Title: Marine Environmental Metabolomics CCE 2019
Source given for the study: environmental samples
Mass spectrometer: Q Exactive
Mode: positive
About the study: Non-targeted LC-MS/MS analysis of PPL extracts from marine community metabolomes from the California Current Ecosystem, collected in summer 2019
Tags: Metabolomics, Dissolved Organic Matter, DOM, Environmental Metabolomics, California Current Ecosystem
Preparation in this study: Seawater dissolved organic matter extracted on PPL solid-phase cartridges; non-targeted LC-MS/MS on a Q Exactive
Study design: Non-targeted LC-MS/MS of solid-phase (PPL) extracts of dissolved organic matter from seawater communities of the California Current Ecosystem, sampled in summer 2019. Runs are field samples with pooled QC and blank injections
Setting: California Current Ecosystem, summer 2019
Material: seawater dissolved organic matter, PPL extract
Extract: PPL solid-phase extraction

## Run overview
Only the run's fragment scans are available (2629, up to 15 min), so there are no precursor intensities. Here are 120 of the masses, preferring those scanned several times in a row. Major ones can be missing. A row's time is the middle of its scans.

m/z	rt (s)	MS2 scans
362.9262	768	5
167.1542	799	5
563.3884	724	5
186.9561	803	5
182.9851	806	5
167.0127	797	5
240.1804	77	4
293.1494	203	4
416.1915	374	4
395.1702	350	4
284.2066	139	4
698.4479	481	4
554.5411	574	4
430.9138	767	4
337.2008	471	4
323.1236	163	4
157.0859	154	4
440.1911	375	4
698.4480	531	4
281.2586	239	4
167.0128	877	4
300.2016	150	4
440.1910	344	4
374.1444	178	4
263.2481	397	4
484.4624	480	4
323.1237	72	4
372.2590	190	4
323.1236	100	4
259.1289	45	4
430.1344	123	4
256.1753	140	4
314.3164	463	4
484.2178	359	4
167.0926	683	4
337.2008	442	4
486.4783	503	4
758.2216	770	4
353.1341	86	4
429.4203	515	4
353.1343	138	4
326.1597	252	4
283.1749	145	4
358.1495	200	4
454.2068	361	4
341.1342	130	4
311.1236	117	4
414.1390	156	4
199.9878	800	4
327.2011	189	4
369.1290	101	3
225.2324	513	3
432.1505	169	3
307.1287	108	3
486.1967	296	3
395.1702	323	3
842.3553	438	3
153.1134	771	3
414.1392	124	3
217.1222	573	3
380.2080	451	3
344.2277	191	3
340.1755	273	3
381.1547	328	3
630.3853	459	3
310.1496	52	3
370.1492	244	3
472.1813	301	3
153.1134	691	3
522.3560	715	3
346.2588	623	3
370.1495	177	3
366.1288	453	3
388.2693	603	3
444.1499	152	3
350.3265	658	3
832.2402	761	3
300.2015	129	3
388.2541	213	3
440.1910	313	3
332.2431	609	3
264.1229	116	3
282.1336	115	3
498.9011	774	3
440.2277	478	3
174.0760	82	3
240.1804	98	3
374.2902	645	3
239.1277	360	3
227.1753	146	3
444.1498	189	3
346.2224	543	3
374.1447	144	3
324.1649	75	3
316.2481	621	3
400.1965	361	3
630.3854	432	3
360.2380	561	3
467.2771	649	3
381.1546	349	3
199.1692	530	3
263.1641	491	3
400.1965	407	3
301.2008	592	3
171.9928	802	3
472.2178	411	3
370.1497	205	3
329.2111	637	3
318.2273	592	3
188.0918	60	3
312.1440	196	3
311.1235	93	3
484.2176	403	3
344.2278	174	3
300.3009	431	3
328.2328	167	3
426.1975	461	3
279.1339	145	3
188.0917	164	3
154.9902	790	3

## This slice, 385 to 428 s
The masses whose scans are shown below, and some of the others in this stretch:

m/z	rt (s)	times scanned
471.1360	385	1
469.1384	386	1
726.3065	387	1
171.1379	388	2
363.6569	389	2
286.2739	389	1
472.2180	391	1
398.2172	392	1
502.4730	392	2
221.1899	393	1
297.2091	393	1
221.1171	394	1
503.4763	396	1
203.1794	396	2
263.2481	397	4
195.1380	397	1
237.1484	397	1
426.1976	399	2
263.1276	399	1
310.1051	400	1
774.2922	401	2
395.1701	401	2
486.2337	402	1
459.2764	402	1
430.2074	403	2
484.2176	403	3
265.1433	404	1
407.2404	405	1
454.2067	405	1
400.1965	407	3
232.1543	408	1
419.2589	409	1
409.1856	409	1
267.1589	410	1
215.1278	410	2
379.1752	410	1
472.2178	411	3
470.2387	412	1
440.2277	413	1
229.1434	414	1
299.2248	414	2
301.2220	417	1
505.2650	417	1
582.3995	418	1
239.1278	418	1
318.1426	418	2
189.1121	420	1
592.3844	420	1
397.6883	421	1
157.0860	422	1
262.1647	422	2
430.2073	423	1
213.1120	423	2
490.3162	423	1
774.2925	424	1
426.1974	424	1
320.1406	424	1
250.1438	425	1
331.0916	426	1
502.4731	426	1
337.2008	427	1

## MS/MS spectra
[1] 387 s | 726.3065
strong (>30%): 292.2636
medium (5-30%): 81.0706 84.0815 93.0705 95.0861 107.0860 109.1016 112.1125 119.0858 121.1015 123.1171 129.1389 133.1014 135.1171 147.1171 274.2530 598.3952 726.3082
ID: Low-mass fragments fit 147.1171 C11H15+, 135.1171 C10H15+, 129.1389 C7H17N2+, 123.1171 C9H15+, 119.0858 C9H11+, 112.1125 C7H14N+, 109.1016 C8H13+, 107.0860 C8H11+, 95.0861 C7H11+, 93.0705 C7H9+, 84.0815 C5H10N+, 81.0706 C6H9+.

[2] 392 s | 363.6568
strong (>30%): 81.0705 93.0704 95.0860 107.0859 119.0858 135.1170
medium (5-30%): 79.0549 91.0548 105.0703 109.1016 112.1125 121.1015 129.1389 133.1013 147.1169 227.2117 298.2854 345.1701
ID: Low-mass fragments fit 147.1169 C11H15+, 135.1170 C10H15+, 129.1389 C7H17N2+, 119.0858 C9H11+, 112.1125 C7H14N+, 109.1016 C8H13+, 107.0859 C8H11+, 105.0703 C8H9+, 95.0860 C7H11+, 93.0704 C7H9+, 91.0548 C7H7+, 81.0705 C6H9+, 79.0549 C6H7+. Possible markers: 91.0548 (benzyl or tropylium).

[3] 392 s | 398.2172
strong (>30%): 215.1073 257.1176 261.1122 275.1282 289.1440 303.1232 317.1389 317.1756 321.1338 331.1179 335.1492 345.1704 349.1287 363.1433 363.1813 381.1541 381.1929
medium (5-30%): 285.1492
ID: Likely formula C20H28O7 ([M+NH4]+, ion C20H32NO7+).
Annotated peaks: 215.1073 C14H15O2+; 285.1492 C18H21O3+; 289.1440 C17H21O4+; 303.1232 C17H19O5+; 317.1389 C18H21O5+; 317.1756 C19H25O4+; 321.1338 C17H21O6+; 335.1492 C18H23O6+; 345.1704 C20H25O5+ loss of 2 H2O + NH3; 363.1813 C20H27O6+ loss of H2O + NH3; 381.1929 C20H29O7+ loss of NH3

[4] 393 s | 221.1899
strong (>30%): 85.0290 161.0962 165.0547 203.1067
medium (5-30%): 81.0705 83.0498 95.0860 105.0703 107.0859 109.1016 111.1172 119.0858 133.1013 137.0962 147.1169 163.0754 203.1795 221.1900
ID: Likely formula C15H24O ([M+H]+, ion C15H25O+). Some main peaks are unassigned, so the spectrum may be mixed.

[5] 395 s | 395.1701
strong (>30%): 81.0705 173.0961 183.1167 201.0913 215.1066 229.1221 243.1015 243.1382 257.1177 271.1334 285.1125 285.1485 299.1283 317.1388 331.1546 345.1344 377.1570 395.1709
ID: Likely formula C20H26O8 ([M+H]+, ion C20H27O8+).
Annotated peaks: 81.0705 C6H9+; 173.0961 C12H13O+; 183.1167 C14H15+; 201.0913 C13H13O2+; 215.1066 C14H15O2+; 229.1221 C15H17O2+; 243.1015 C15H15O3+; 243.1382 C16H19O2+; 257.1177 C16H17O3+; 271.1334 C17H19O3+; 285.1125 C17H17O4+; 285.1485 C18H21O3+; 299.1283 C18H19O4+; 317.1388 C18H21O5+ loss of C2H6O3; 331.1546 C19H23O5+ loss of CH2O2 + H2O; 345.1344 C19H21O6+; 395.1709 precursor

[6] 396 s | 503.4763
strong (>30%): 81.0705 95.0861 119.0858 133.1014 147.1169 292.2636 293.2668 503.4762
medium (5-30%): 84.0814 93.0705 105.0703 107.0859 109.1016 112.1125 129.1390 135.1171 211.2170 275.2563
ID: Low-mass fragments fit 147.1169 C11H15+, 135.1171 C10H15+, 129.1390 C7H17N2+, 119.0858 C9H11+, 112.1125 C7H14N+, 109.1016 C8H13+, 107.0859 C8H11+, 105.0703 C8H9+, 95.0861 C7H11+, 93.0705 C7H9+, 84.0814 C5H10N+, 81.0705 C6H9+. Possible markers: 84.0814 (lysine or pipecolate immonium).

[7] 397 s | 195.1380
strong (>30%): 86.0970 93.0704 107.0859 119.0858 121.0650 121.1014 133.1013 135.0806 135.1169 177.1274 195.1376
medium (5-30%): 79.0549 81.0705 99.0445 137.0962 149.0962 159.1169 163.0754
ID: Neutral losses: H2O to 177.1274, 2 H2O to 159.1169, C2H6O to 149.0962, C2H4O2 to 135.1169. Low-mass fragments fit 149.0962 C10H13O+, 137.0962 C9H13O+, 135.1169 C10H15+, 135.0806 C9H11O+, 121.0650 C8H9O+, 119.0858 C9H11+, 107.0859 C8H11+, 99.0445 C5H7O2+, 93.0704 C7H9+, 86.0970 C5H12N+, 81.0705 C6H9+, 79.0549 C6H7+. Possible markers: 86.0970 (leucine or isoleucine immonium).

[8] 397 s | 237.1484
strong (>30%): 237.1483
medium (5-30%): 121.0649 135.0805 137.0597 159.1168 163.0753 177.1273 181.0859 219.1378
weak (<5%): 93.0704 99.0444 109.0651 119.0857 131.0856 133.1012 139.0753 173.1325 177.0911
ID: Likely formula C14H20O3 ([M+H]+, ion C14H21O3+).
Annotated peaks: 93.0704 C7H9+; 99.0444 C5H7O2+; 109.0651 C7H9O+; 119.0857 C9H11+; 121.0649 C8H9O+; 131.0856 C10H11+; 135.0805 C9H11O+; 137.0597 C8H9O2+; 139.0753 C8H11O2+ loss of C6H10O; 159.1168 C12H15+ loss of C2H6O3; 163.0753 C10H11O2+ loss of C4H10O; 173.1325 C13H17+ loss of CH2O2 + H2O; 177.0911 C11H13O2+ loss of C3H8O; 177.1273 C12H17O+ loss of C2H4O2; 181.0859 C10H13O3+ loss of C4H8; 219.1378 C14H19O2+ loss of H2O; 237.1483 precursor

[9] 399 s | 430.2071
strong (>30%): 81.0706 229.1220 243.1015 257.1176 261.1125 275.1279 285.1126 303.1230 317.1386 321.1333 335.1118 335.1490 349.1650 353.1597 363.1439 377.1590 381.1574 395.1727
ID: Likely formula C20H28O9 ([M+NH4]+, ion C20H32NO9+).
Annotated peaks: 81.0706 C6H9+; 229.1220 C15H17O2+; 285.1126 C17H17O4+; 303.1230 C17H19O5+; 317.1386 C18H21O5+; 321.1333 C17H21O6+; 335.1490 C18H23O6+; 349.1650 C19H25O6+; 353.1597 C18H25O7+ loss of C2H7NO2; 363.1439 C19H23O7+

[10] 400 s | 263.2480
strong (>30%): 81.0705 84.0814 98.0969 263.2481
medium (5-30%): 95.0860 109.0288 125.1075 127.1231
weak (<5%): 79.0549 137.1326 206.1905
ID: Ion formula C17H31N2+; adduct and structure open.
Annotated peaks: 81.0705 C6H9+; 84.0814 C5H10N+; 95.0860 C7H11+; 98.0969 C6H12N+; 125.1075 C7H13N2+; 127.1231 C7H15N2+; 263.2481 precursor

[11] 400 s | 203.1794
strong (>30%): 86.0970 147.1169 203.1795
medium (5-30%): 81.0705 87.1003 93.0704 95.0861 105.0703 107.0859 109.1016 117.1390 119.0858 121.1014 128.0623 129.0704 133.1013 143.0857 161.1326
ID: Neutral losses: C3H6 to 161.1326, C4H8 to 147.1169. Low-mass fragments fit 161.1326 C12H17+, 147.1169 C11H15+, 119.0858 C9H11+, 109.1016 C8H13+, 107.0859 C8H11+, 105.0703 C8H9+, 95.0861 C7H11+, 93.0704 C7H9+, 81.0705 C6H9+.

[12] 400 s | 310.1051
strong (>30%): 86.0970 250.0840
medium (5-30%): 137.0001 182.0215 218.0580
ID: Candidate ion formulas, none certain: C16H17NNaO4+ 0.29; C11H21NO7P+ 0.27. Neutral losses: C2H4O2 to 250.0840. Low-mass fragments fit 86.0970 C5H12N+. Possible markers: 86.0970 (leucine or isoleucine immonium).

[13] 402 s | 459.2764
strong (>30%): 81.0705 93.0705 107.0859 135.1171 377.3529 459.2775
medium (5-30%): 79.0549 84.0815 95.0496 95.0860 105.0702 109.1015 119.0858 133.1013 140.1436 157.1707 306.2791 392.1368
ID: Low-mass fragments fit 157.1707 C9H21N2+, 140.1436 C9H18N+, 135.1171 C10H15+, 119.0858 C9H11+, 109.1015 C8H13+, 107.0859 C8H11+, 105.0702 C8H9+, 95.0860 C7H11+, 95.0496 C6H7O+, 93.0705 C7H9+, 84.0815 C5H10N+, 81.0705 C6H9+, 79.0549 C6H7+. Possible markers: 84.0815 (lysine or pipecolate immonium).

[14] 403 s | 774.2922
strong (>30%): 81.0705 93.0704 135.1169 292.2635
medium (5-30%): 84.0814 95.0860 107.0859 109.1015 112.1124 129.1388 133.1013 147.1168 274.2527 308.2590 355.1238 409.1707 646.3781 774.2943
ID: Low-mass fragments fit 135.1169 C10H15+, 129.1388 C7H17N2+, 112.1124 C7H14N+, 109.1015 C8H13+, 107.0859 C8H11+, 95.0860 C7H11+, 93.0704 C7H9+, 84.0814 C5H10N+, 81.0705 C6H9+. Possible markers: 84.0814 (lysine or pipecolate immonium).

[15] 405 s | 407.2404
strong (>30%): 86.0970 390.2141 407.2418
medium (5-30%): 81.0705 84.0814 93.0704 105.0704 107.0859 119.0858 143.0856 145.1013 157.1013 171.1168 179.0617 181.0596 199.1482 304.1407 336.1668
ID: Neutral losses: NH3 to 390.2141. Low-mass fragments fit 171.1168 C13H15+, 157.1013 C12H13+, 145.1013 C11H13+, 143.0856 C11H11+, 119.0858 C9H11+, 107.0859 C8H11+, 105.0704 C8H9+, 93.0704 C7H9+, 86.0970 C5H12N+, 84.0814 C5H10N+, 81.0705 C6H9+. Possible markers: 86.0970 (leucine or isoleucine immonium), 84.0814 (lysine or pipecolate immonium).

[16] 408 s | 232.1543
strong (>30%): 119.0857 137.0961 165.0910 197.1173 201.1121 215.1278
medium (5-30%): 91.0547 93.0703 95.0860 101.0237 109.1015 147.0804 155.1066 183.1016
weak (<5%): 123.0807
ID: Ion formula C11H22NO4+; adduct and structure open.
Annotated peaks: 91.0547 C7H7+; 93.0703 C7H9+; 95.0860 C7H11+; 101.0237 C4H5O3+; 109.1015 C8H13+; 119.0857 C9H11+; 137.0961 C9H13O+; 147.0804 C10H11O+; 155.1066 C9H15O2+ loss of C2H7NO2; 165.0910 C10H13O2+; 183.1016 C10H15O3+; 197.1173 C11H17O3+ loss of H2O + NH3; 201.1121 C10H17O4+ loss of CH5N; 215.1278 C11H19O4+ loss of NH3

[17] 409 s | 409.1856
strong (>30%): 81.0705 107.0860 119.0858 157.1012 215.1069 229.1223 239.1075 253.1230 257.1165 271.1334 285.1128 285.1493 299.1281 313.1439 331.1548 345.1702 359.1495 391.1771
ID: Likely formula C21H28O8 ([M+H]+, ion C21H29O8+).
Annotated peaks: 81.0705 C6H9+; 107.0860 C8H11+; 119.0858 C9H11+; 157.1012 C12H13+; 215.1069 C14H15O2+; 229.1223 C15H17O2+; 271.1334 C17H19O3+; 285.1493 C18H21O3+; 299.1281 C18H19O4+; 313.1439 C19H21O4+; 331.1548 C19H23O5+ loss of C2H6O3; 345.1702 C20H25O5+ loss of CH2O2 + H2O; 359.1495 C20H23O6+; 391.1771 C21H27O7+ loss of H2O

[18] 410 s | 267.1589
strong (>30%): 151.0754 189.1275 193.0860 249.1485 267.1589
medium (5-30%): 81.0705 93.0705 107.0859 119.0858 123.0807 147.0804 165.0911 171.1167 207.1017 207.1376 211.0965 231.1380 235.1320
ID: Ion formula C15H23O4+; adduct and structure open.
Annotated peaks: 81.0705 C6H9+; 93.0705 C7H9+; 107.0859 C8H11+; 119.0858 C9H11+; 123.0807 C8H11O+; 147.0804 C10H11O+; 151.0754 C9H11O2+; 165.0911 C10H13O2+; 171.1167 C13H15+; 189.1275 C13H17O+ loss of C2H6O3; 193.0860 C11H13O3+ loss of C4H10O; 207.1017 C12H15O3+ loss of C3H8O; 207.1376 C13H19O2+ loss of C2H4O2; 211.0965 C11H15O4+ loss of C4H8; 231.1380 C15H19O2+ loss of 2 H2O; 249.1485 C15H21O3+ loss of H2O; 267.1589 precursor

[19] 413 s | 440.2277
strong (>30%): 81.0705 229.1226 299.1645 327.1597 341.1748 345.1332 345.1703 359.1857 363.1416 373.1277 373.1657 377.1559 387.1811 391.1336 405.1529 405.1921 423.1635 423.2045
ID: Likely formula C22H30O8 ([M+NH4]+, ion C22H34NO8+).
Annotated peaks: 81.0705 C6H9+; 229.1226 C15H17O2+; 299.1645 C19H23O3+; 327.1597 C20H23O4+; 341.1748 C21H25O4+; 345.1703 C20H25O5+; 359.1857 C21H27O5+; 373.1657 C21H25O6+; 387.1811 C22H27O6+ loss of 2 H2O + NH3; 405.1921 C22H29O7+ loss of H2O + NH3

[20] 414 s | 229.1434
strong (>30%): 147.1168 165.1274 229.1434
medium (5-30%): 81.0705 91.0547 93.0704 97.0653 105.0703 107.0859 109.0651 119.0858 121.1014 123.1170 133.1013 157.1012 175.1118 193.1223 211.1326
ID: C12H20O4, [M+H]+: FA 12:2;O2 or an isomer (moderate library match).
Annotated peaks: 81.0705 C6H9+; 91.0547 C7H7+; 93.0704 C7H9+; 97.0653 C6H9O+; 105.0703 C8H9+; 107.0859 C8H11+; 109.0651 C7H9O+; 119.0858 C9H11+; 123.1170 C9H15+; 147.1168 C11H15+; 157.1012 C12H13+; 165.1274 C11H17O+ loss of CH2O2 + H2O; 175.1118 C12H15O+ loss of 3 H2O; 193.1223 C12H17O2+ loss of 2 H2O; 229.1434 precursor

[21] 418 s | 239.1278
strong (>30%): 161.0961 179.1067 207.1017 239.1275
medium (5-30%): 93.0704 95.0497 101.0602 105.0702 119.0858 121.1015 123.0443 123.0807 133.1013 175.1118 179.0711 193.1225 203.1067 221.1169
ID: Likely formula C13H18O4 ([M+H]+, ion C13H19O4+).
Annotated peaks: 93.0704 C7H9+; 95.0497 C6H7O+; 101.0602 C5H9O2+; 105.0702 C8H9+; 119.0858 C9H11+; 123.0443 C7H7O2+; 123.0807 C8H11O+; 161.0961 C11H13O+ loss of C2H6O3; 175.1118 C12H15O+ loss of CH2O2 + H2O; 179.0711 C10H11O3+ loss of C3H8O; 179.1067 C11H15O2+ loss of C2H4O2; 193.1225 C12H17O2+ loss of CH2O2; 203.1067 C13H15O2+ loss of 2 H2O; 207.1017 C12H15O3+ loss of CH4O; 221.1169 C13H17O3+ loss of H2O; 239.1275 precursor

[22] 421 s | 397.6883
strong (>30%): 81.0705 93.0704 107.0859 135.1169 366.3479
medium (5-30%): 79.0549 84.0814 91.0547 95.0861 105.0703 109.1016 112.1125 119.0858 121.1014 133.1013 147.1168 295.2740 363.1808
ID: Low-mass fragments fit 147.1168 C11H15+, 135.1169 C10H15+, 119.0858 C9H11+, 112.1125 C7H14N+, 109.1016 C8H13+, 107.0859 C8H11+, 105.0703 C8H9+, 95.0861 C7H11+, 93.0704 C7H9+, 91.0547 C7H7+, 84.0814 C5H10N+, 81.0705 C6H9+, 79.0549 C6H7+. Possible markers: 91.0547 (benzyl or tropylium), 84.0814 (lysine or pipecolate immonium).

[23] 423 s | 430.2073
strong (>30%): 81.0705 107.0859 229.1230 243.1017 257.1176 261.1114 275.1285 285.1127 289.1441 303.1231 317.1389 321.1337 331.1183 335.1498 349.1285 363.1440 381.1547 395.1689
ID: Likely formula C20H28O9 ([M+NH4]+, ion C20H32NO9+).
Annotated peaks: 81.0705 C6H9+; 107.0859 C8H11+; 229.1230 C15H17O2+; 285.1127 C17H17O4+; 289.1441 C17H21O4+; 303.1231 C17H19O5+; 317.1389 C18H21O5+; 321.1337 C17H21O6+; 331.1183 C18H19O6+; 335.1498 C18H23O6+; 349.1285 C18H21O7+; 363.1440 C19H23O7+; 381.1547 C19H25O8+

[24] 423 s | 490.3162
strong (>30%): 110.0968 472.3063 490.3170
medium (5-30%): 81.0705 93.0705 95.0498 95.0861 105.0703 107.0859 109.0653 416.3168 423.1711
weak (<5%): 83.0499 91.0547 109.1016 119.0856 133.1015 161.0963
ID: Ion formula C28H44NO6+; adduct and structure open.
Annotated peaks: 81.0705 C6H9+; 83.0499 C5H7O+; 91.0547 C7H7+; 93.0705 C7H9+; 95.0498 C6H7O+; 95.0861 C7H11+; 105.0703 C8H9+; 107.0859 C8H11+; 109.0653 C7H9O+; 109.1016 C8H13+; 110.0968 C7H12N+; 119.0856 C9H11+; 161.0963 C11H13O+; 416.3168 C26H42NO3+ loss of C2H2O3; 472.3063 C28H42NO5+ loss of H2O; 490.3170 precursor

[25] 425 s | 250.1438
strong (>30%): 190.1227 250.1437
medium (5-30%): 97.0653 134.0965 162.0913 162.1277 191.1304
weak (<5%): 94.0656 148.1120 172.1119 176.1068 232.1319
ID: Ion formula C14H20NO3+; adduct and structure open.
Annotated peaks: 94.0656 C6H8N+; 97.0653 C6H9O+; 134.0965 C9H12N+; 148.1120 C10H14N+; 162.0913 C10H12NO+ loss of C4H8O2; 162.1277 C11H16N+ loss of C3H4O3; 172.1119 C12H14N+ loss of C2H6O3; 176.1068 C11H14NO+ loss of C3H6O2; 190.1227 C12H16NO+ loss of C2H4O2; 191.1304 C12H17NO+•; 250.1437 precursor

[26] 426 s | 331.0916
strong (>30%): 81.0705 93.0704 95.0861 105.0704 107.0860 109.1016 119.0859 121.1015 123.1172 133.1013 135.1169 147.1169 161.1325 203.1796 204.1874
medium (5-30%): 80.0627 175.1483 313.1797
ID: Low-mass fragments fit 123.1172 C9H15+, 119.0859 C9H11+, 109.1016 C8H13+, 107.0860 C8H11+, 105.0704 C8H9+, 95.0861 C7H11+, 93.0704 C7H9+, 81.0705 C6H9+.

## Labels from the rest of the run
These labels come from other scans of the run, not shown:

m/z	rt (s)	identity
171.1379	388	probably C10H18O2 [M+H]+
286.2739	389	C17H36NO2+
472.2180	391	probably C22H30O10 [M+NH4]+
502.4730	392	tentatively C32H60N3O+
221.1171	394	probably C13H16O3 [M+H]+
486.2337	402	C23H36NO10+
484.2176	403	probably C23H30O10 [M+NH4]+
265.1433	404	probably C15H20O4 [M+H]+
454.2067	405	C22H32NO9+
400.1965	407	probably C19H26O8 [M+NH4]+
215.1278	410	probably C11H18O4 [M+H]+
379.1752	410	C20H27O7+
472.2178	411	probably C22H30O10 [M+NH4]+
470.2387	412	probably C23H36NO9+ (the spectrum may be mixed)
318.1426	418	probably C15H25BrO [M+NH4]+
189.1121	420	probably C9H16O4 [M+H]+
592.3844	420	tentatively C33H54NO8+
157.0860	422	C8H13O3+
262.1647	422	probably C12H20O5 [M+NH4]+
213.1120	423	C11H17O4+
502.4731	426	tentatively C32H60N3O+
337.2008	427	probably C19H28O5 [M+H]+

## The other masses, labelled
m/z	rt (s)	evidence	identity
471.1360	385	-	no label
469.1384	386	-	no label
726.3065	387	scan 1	no label
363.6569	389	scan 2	no label
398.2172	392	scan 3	probably C20H28O7 [M+NH4]+
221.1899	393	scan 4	probably C15H24O [M+H]+ (the spectrum may be mixed)
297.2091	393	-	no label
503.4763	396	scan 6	no label
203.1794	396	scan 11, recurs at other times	no label (perhaps background, or a peak's tail)
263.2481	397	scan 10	C17H31N2+
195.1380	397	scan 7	no label
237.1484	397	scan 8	probably C14H20O3 [M+H]+
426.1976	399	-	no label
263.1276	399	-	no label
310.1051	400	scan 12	no label
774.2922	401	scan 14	no label
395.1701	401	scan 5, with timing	probably [M+H-H2O]+ of the molecule that gives 430.2074 (C20H28O9)
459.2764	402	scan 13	no label
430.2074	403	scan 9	probably C20H28O9 [M+NH4]+
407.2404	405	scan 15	no label
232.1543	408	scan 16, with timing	probably [M+NH4]+ of the molecule that gives 215.1278 (C11H18O4)
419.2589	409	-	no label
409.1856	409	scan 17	probably C21H28O8 [M+H]+
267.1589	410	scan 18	C15H23O4+
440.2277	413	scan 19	probably C22H30O8 [M+NH4]+
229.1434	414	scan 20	tentatively FA 12:2;O2 or an isomer, C12H20O4 [M+H]+
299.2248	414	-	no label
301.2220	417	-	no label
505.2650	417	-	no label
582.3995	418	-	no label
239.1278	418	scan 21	probably C13H18O4 [M+H]+
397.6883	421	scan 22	no label
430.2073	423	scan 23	probably C20H28O9 [M+NH4]+
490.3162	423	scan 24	C28H44NO6+
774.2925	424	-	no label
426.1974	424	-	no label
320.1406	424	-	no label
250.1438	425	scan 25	C14H20NO3+
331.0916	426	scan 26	no label

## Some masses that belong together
- At 403 s, 2 masses probably come from one molecule, C20H28O9: 430.2074 [M+NH4]+ and 395.1701 [M+H-H2O]+.
- At 410 s, 2 masses probably come from one molecule, C11H18O4: 215.1278 [M+H]+ and 232.1543 [M+NH4]+.